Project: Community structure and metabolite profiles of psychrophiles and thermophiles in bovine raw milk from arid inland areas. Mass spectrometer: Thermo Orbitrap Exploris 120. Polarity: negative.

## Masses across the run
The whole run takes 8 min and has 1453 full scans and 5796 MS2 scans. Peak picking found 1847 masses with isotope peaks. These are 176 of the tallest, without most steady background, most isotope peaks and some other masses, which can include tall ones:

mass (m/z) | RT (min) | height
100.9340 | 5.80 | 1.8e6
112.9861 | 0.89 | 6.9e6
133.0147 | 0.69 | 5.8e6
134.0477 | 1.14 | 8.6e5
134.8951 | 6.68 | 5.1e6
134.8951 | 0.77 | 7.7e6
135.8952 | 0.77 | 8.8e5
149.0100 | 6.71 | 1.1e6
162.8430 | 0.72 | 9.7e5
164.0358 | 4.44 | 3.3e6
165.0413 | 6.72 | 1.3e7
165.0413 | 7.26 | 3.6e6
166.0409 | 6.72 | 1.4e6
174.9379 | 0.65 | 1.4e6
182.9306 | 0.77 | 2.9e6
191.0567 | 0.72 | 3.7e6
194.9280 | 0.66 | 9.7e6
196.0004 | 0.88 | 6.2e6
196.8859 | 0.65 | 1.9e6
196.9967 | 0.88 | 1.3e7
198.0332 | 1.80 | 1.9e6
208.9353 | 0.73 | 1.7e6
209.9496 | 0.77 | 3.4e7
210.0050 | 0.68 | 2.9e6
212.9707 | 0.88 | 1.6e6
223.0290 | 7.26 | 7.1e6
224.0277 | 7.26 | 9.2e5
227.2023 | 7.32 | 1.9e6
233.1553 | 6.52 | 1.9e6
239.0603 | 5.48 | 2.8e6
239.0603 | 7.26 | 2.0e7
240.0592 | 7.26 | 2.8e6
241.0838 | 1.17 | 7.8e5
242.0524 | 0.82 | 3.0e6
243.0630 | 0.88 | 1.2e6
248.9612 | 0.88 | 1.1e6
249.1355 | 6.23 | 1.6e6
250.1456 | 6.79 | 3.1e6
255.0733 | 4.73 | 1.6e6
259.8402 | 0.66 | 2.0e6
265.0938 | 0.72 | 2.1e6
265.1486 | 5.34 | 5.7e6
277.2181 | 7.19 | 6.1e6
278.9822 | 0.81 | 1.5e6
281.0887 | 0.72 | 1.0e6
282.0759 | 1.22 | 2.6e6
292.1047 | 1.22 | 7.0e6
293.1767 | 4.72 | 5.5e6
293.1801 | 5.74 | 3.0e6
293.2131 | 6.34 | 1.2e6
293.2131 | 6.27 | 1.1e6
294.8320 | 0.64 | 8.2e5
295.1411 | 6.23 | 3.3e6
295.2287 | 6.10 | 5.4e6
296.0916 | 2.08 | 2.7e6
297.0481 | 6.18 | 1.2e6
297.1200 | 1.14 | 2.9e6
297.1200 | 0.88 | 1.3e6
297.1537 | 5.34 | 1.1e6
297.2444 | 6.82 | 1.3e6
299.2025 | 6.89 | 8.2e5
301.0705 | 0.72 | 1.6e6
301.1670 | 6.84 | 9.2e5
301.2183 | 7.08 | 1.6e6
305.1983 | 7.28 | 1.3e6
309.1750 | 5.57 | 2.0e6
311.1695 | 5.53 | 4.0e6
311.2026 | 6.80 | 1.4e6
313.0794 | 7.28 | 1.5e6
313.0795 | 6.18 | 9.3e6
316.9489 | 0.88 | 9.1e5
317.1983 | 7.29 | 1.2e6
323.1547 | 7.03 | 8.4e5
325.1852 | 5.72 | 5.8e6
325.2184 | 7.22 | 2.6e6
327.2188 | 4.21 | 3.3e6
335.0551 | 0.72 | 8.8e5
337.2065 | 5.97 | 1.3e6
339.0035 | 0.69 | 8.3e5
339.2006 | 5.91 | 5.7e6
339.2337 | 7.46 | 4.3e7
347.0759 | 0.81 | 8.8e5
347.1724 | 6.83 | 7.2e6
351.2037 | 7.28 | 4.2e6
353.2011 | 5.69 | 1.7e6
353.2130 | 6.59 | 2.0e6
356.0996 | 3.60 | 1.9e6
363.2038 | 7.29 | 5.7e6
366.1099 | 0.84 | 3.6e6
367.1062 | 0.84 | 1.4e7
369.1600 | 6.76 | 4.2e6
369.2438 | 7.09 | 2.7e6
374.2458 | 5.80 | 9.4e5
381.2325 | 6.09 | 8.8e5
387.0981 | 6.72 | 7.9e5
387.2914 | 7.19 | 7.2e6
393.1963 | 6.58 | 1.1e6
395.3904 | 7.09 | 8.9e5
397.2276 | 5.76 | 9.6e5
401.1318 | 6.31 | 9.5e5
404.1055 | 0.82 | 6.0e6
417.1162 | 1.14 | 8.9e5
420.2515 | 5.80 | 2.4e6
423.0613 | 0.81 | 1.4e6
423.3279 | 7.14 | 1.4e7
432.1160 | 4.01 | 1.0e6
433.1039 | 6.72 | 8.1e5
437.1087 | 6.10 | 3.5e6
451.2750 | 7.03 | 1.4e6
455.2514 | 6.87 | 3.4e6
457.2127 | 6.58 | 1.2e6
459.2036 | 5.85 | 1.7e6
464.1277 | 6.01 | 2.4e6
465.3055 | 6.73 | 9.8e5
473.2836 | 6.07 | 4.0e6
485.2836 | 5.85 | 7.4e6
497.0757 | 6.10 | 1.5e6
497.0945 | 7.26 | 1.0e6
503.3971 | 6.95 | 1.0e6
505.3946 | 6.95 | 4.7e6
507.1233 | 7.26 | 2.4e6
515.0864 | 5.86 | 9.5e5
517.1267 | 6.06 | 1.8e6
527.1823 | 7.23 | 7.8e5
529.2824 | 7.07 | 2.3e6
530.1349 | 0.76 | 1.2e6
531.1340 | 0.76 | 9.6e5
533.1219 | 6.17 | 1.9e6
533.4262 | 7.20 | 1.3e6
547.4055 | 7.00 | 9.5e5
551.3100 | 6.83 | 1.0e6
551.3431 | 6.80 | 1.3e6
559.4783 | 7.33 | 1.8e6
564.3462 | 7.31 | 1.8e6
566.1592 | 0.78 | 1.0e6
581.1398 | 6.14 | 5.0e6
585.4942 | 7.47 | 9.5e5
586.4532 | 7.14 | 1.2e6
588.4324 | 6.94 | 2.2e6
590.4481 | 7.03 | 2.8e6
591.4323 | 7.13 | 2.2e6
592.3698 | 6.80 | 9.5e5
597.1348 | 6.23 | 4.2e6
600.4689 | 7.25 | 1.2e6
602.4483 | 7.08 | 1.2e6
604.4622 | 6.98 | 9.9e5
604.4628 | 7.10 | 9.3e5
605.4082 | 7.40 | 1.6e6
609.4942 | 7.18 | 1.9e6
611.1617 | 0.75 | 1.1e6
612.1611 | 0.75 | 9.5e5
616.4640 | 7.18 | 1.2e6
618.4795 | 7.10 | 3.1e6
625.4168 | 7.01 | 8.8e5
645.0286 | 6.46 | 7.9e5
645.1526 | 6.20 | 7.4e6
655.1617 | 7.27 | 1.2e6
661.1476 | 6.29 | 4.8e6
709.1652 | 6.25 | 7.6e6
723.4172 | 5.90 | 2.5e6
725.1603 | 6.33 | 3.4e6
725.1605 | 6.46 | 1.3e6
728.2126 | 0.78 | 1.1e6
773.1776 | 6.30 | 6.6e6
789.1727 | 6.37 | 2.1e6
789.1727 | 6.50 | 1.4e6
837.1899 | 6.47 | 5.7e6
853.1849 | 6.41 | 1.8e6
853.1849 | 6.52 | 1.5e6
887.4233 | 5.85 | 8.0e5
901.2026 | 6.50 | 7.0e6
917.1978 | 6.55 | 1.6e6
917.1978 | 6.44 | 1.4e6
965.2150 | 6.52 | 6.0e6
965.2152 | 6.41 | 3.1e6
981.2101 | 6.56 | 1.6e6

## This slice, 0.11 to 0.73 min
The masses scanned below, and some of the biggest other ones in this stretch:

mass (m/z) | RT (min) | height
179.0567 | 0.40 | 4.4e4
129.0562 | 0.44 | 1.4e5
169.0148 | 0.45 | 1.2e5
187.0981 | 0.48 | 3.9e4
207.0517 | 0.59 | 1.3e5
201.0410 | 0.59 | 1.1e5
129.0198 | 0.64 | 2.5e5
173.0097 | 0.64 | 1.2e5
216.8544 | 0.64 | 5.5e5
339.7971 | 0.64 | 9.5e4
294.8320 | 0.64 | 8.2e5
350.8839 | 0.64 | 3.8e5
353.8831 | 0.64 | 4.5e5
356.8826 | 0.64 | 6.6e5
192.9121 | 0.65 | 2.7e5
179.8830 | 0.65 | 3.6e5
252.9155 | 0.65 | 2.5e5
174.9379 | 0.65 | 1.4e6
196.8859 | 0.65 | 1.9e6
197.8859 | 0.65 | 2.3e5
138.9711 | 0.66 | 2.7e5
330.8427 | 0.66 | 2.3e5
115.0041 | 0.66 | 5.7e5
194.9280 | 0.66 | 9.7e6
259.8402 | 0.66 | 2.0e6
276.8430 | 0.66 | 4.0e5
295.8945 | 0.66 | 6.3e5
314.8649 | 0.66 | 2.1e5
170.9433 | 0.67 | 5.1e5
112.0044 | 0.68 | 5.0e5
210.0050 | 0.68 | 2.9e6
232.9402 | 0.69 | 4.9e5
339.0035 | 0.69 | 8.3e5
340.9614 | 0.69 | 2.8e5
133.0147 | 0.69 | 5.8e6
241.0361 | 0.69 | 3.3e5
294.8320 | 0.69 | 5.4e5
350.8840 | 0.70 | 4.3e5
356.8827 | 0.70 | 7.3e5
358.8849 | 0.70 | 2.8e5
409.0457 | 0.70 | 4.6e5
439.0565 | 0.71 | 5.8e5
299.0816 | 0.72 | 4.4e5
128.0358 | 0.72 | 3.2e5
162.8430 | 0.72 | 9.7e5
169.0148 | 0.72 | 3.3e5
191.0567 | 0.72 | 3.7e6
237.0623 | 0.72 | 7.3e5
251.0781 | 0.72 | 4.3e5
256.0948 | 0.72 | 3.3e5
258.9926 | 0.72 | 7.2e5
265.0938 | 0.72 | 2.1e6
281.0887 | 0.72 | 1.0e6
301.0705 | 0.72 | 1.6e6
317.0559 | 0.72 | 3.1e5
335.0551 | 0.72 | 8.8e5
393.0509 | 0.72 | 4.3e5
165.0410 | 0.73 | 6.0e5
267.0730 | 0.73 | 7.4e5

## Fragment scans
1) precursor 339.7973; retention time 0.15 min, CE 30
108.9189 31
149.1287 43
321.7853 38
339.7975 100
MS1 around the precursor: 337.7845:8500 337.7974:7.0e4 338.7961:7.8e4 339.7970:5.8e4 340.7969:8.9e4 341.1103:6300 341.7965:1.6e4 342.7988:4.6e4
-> Reads as inorganic or metal-containing ion. A better scan would help confirm this.

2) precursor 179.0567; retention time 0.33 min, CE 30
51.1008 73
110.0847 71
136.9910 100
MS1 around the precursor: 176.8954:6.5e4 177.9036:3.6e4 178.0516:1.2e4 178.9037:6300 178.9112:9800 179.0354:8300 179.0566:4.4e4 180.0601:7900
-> The ion is C6H11O6-. This ion alone may not settle the call. Some main peaks are unassigned, so the spectrum may be mixed.

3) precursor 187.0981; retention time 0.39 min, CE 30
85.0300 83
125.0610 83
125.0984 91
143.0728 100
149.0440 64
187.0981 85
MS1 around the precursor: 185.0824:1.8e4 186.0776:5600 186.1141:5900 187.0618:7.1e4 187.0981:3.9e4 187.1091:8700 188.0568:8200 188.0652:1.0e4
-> Ion C9H15O4-, likely [M-H]- of C9H16O4; structure open.
Peaks: 187.0981: C9H15O4- (precursor); 143.0728: C7H11O3-; 125.0984: C8H13O-; 125.0610: C7H9O2-; 85.0300: C4H5O2-

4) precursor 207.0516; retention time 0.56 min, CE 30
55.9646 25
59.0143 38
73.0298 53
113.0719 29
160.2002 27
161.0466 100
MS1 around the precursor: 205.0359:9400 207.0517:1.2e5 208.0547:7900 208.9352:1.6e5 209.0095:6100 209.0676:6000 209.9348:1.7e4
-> The ion is C7H11O7-.
Peaks: 161.0466: C6H9O5-; 73.0298: C3H5O2-; 59.0143: C2H3O2-

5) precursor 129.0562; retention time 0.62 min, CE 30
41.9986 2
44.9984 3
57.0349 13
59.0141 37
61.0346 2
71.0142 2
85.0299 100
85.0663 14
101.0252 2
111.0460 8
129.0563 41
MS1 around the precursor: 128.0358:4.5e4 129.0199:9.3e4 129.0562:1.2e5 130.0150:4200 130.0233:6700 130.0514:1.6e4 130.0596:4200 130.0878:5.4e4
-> The ion is C6H9O3-.
Peaks: 129.0563: C6H9O3- (precursor); 111.0460: C6H7O2-; 85.0663: C5H9O-; 85.0299: C4H5O2-; 59.0141: C2H3O2-; 57.0349: C3H5O-

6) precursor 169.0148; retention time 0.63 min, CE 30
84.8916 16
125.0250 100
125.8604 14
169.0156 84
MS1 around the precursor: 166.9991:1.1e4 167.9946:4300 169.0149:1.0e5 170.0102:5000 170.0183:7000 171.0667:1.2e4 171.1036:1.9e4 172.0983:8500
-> The ion is C7H5O5-.
Peaks: 169.0156: C7H5O5- (precursor); 125.0250: C6H5O3-

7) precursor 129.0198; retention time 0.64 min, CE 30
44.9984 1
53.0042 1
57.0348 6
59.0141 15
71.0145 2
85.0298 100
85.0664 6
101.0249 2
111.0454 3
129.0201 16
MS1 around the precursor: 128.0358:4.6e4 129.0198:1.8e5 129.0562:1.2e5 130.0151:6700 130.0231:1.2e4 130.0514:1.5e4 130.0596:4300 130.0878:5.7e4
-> The ion is C5H5O4-.
Peaks: 129.0201: C5H5O4- (precursor); 85.0298: C4H5O2-; 59.0141: C2H3O2-; 57.0348: C3H5O-

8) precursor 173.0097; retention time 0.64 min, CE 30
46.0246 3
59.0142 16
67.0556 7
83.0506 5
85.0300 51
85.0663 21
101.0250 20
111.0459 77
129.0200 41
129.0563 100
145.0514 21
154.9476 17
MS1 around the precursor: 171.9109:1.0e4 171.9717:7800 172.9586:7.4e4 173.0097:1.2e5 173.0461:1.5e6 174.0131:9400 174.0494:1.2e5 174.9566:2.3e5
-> Ion C6H5O6-, likely [M-H]- of C6H6O6; structure open. Some main peaks are unassigned, so the spectrum may be mixed. The spectrum may be mixed.

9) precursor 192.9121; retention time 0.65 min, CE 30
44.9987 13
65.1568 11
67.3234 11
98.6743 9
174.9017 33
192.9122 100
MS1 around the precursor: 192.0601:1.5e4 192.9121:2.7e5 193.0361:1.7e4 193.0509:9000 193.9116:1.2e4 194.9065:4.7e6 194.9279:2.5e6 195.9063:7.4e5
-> Reads as inorganic or metal-containing ion. A better scan would help confirm this.

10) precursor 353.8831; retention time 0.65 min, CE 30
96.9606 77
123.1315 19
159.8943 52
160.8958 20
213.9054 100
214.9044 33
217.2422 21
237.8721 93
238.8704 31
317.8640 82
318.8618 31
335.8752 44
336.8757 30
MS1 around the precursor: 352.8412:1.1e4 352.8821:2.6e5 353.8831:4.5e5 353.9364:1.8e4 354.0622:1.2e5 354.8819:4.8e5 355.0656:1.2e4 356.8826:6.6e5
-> Reads as inorganic or metal-containing ion.

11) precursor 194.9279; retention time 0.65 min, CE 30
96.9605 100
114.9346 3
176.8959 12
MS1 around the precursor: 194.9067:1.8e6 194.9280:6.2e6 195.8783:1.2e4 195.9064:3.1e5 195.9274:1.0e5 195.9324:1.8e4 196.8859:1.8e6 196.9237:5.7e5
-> Reads as inorganic or metal-containing ion.

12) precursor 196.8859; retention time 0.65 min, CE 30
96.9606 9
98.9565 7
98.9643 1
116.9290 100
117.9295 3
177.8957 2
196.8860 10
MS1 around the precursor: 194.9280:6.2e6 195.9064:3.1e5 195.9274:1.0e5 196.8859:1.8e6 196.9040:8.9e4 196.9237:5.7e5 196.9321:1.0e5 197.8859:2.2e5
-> Reads as inorganic or metal-containing ion.

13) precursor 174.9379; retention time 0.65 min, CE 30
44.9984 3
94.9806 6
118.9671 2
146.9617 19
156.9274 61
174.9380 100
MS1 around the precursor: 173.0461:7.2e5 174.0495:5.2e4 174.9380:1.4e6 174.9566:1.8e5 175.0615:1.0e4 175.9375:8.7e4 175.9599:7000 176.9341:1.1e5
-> Reads as inorganic or metal-containing ion.

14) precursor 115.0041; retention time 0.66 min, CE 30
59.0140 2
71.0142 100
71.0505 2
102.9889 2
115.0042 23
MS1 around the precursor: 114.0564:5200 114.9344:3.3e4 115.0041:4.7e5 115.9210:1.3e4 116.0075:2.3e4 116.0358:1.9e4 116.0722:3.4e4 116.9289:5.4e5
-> [M-H]- of C4H4O4, probably Fumaric acid, O=C(O)C=CC(=O)O.
Ranked candidates for C4H4O4 [M-H]-: Fumaric acid, O=C(O)C=CC(=O)O: 0.81; other: 0.19
Peaks: 115.0042: C4H3O4- (precursor); 71.0142: C3H3O2-

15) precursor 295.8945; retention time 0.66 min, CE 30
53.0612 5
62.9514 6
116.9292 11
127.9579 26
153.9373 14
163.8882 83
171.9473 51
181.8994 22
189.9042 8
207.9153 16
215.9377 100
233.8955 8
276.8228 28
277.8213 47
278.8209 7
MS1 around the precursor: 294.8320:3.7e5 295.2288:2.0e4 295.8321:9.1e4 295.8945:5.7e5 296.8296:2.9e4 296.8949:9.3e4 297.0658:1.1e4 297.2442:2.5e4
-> Reads as inorganic or metal-containing ion.

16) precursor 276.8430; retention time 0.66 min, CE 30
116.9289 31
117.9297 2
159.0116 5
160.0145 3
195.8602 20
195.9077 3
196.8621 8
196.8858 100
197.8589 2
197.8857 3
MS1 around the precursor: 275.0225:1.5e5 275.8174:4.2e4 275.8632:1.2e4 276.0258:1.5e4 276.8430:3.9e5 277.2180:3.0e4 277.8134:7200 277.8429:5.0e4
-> Reads as inorganic or metal-containing ion.

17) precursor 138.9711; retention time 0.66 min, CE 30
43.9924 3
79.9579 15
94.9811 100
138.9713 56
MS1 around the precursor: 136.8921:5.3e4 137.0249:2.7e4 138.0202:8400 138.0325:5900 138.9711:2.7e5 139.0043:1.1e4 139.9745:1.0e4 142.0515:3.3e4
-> [M-H]- of C2H4O5S; best candidate, uncertain: Sulfoacetic acid, O=C(O)CS(=O)(=O)O. Likely class: Organic sulfonic acids and derivatives.
Ranked candidates for C2H4O5S [M-H]-: Sulfoacetic acid, O=C(O)CS(=O)(=O)O: 0.60; carboxy methanesulfonate, CS(=O)(=O)OC(=O)O: 0.06; methoxy(oxo)methanesulfonic acid, COC(=O)S(=O)(=O)O: 0.03; other: 0.31
Peaks: 138.9713: C2H3O5S- (precursor); 94.9811: CH3O3S-

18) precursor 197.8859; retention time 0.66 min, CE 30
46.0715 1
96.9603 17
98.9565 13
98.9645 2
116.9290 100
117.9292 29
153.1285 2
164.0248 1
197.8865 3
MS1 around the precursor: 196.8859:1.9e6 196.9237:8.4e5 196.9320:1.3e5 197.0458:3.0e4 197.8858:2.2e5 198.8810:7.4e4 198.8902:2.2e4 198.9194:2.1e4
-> Reads as inorganic or metal-containing ion.

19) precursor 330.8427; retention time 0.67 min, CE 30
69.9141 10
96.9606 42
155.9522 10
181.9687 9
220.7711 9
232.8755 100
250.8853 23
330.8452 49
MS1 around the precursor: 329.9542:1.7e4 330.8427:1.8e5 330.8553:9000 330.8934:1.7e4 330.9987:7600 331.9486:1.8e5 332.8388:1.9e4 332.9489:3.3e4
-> Reads as inorganic or metal-containing ion.

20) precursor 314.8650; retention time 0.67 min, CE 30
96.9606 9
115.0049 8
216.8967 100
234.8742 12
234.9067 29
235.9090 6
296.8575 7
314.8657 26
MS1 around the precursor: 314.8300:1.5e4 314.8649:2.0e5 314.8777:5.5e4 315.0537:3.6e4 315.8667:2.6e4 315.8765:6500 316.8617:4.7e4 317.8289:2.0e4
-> Reads as inorganic or metal-containing ion.

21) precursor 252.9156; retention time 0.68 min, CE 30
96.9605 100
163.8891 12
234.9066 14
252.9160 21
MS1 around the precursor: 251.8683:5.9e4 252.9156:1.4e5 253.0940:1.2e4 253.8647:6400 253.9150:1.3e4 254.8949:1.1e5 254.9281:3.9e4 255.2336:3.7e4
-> Reads as inorganic or metal-containing ion. A better scan would help confirm this.

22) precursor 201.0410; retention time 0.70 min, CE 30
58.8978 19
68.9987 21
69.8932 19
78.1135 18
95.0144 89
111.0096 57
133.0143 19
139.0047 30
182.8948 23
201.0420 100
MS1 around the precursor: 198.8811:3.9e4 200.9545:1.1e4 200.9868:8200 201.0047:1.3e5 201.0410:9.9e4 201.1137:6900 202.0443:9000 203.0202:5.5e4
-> The ion is C8H9O6-.
Ranked candidates for C8H10O6 [M-H]-: 2-hydroxy-2-(2-hydroxypropyl)-1,3-dioxepine-4,7-dione, CC(O)CC1(O)OC(=O)C=CC(=O)O1: 0.27; 2-(1,2-dihydroxypropyl)-1,3-dioxepine-4,7-dione, CC(O)C(O)C1OC(=O)C=CC(=O)O1: 0.20; COC(=O)C(O)C1CC(=O)C(O)=C1O: 0.15; other: 0.38
Peaks: 201.0420: C8H9O6- (precursor); 133.0143: C4H5O5-; 111.0096: C5H3O3-; 95.0144: C5H3O2-; 68.9987: C3HO2-

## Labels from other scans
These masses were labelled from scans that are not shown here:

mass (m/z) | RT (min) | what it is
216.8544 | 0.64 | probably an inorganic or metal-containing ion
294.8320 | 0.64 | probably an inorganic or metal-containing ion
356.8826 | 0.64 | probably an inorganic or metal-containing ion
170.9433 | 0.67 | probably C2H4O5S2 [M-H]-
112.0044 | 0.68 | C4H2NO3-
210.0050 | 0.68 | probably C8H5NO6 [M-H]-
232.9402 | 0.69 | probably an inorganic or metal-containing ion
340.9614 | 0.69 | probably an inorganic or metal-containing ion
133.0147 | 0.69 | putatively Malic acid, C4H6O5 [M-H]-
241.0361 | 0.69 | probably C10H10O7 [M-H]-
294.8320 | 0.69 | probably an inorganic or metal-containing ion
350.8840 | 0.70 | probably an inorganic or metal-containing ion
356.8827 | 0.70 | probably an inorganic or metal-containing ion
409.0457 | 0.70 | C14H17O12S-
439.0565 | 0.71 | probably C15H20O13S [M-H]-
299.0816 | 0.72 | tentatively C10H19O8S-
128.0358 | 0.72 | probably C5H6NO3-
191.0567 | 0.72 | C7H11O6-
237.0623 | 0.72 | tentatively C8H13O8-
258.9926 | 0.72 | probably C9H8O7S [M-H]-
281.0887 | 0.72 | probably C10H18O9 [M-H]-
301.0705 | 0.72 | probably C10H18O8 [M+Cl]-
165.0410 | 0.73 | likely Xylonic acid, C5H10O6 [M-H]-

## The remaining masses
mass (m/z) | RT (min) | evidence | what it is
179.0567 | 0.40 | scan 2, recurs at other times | probably C6H11O6- (the spectrum may be mixed) (perhaps background, or a peak's tail)
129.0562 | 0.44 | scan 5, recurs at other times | C6H9O3- (perhaps background, or a peak's tail)
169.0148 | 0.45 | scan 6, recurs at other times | C7H5O5- (perhaps background, or a peak's tail)
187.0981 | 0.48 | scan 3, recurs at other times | probably C9H16O4 [M-H]- (perhaps background, or a peak's tail)
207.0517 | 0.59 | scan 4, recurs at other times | C7H11O7- (perhaps background, or a peak's tail)
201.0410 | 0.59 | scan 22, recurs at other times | C8H9O6- (perhaps background, or a peak's tail)
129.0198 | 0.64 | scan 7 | C5H5O4-
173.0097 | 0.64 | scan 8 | probably C6H6O6 [M-H]- (the spectrum may be mixed)
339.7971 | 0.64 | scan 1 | probably an inorganic or metal-containing ion
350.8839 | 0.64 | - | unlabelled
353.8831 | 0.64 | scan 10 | probably an inorganic or metal-containing ion
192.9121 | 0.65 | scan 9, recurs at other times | probably an inorganic or metal-containing ion (perhaps background, or a peak's tail)
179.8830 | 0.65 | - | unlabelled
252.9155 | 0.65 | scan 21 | probably an inorganic or metal-containing ion
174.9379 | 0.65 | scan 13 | probably an inorganic or metal-containing ion
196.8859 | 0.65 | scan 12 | probably an inorganic or metal-containing ion
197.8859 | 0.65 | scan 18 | probably an inorganic or metal-containing ion
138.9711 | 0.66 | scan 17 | tentatively Sulfoacetic acid, C2H4O5S [M-H]-
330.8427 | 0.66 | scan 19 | probably an inorganic or metal-containing ion
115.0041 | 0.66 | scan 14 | likely Fumaric acid, C4H4O4 [M-H]-
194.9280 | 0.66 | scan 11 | probably an inorganic or metal-containing ion
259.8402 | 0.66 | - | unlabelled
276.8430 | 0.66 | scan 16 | probably an inorganic or metal-containing ion
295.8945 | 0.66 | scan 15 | probably an inorganic or metal-containing ion
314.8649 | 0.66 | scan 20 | probably an inorganic or metal-containing ion
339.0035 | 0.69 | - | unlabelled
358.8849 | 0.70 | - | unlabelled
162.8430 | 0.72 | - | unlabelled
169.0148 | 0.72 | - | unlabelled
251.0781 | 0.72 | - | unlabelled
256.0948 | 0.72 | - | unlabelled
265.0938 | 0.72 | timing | probably [M-H]- of the molecule that gives 301.0705 (C10H18O8)
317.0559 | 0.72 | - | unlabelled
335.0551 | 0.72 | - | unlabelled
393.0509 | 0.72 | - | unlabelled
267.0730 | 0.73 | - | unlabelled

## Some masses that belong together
- At 0.72 min, 2 masses probably come from one molecule, C10H18O8: 301.0705 [M+Cl]- and 265.0938 [M-H]-.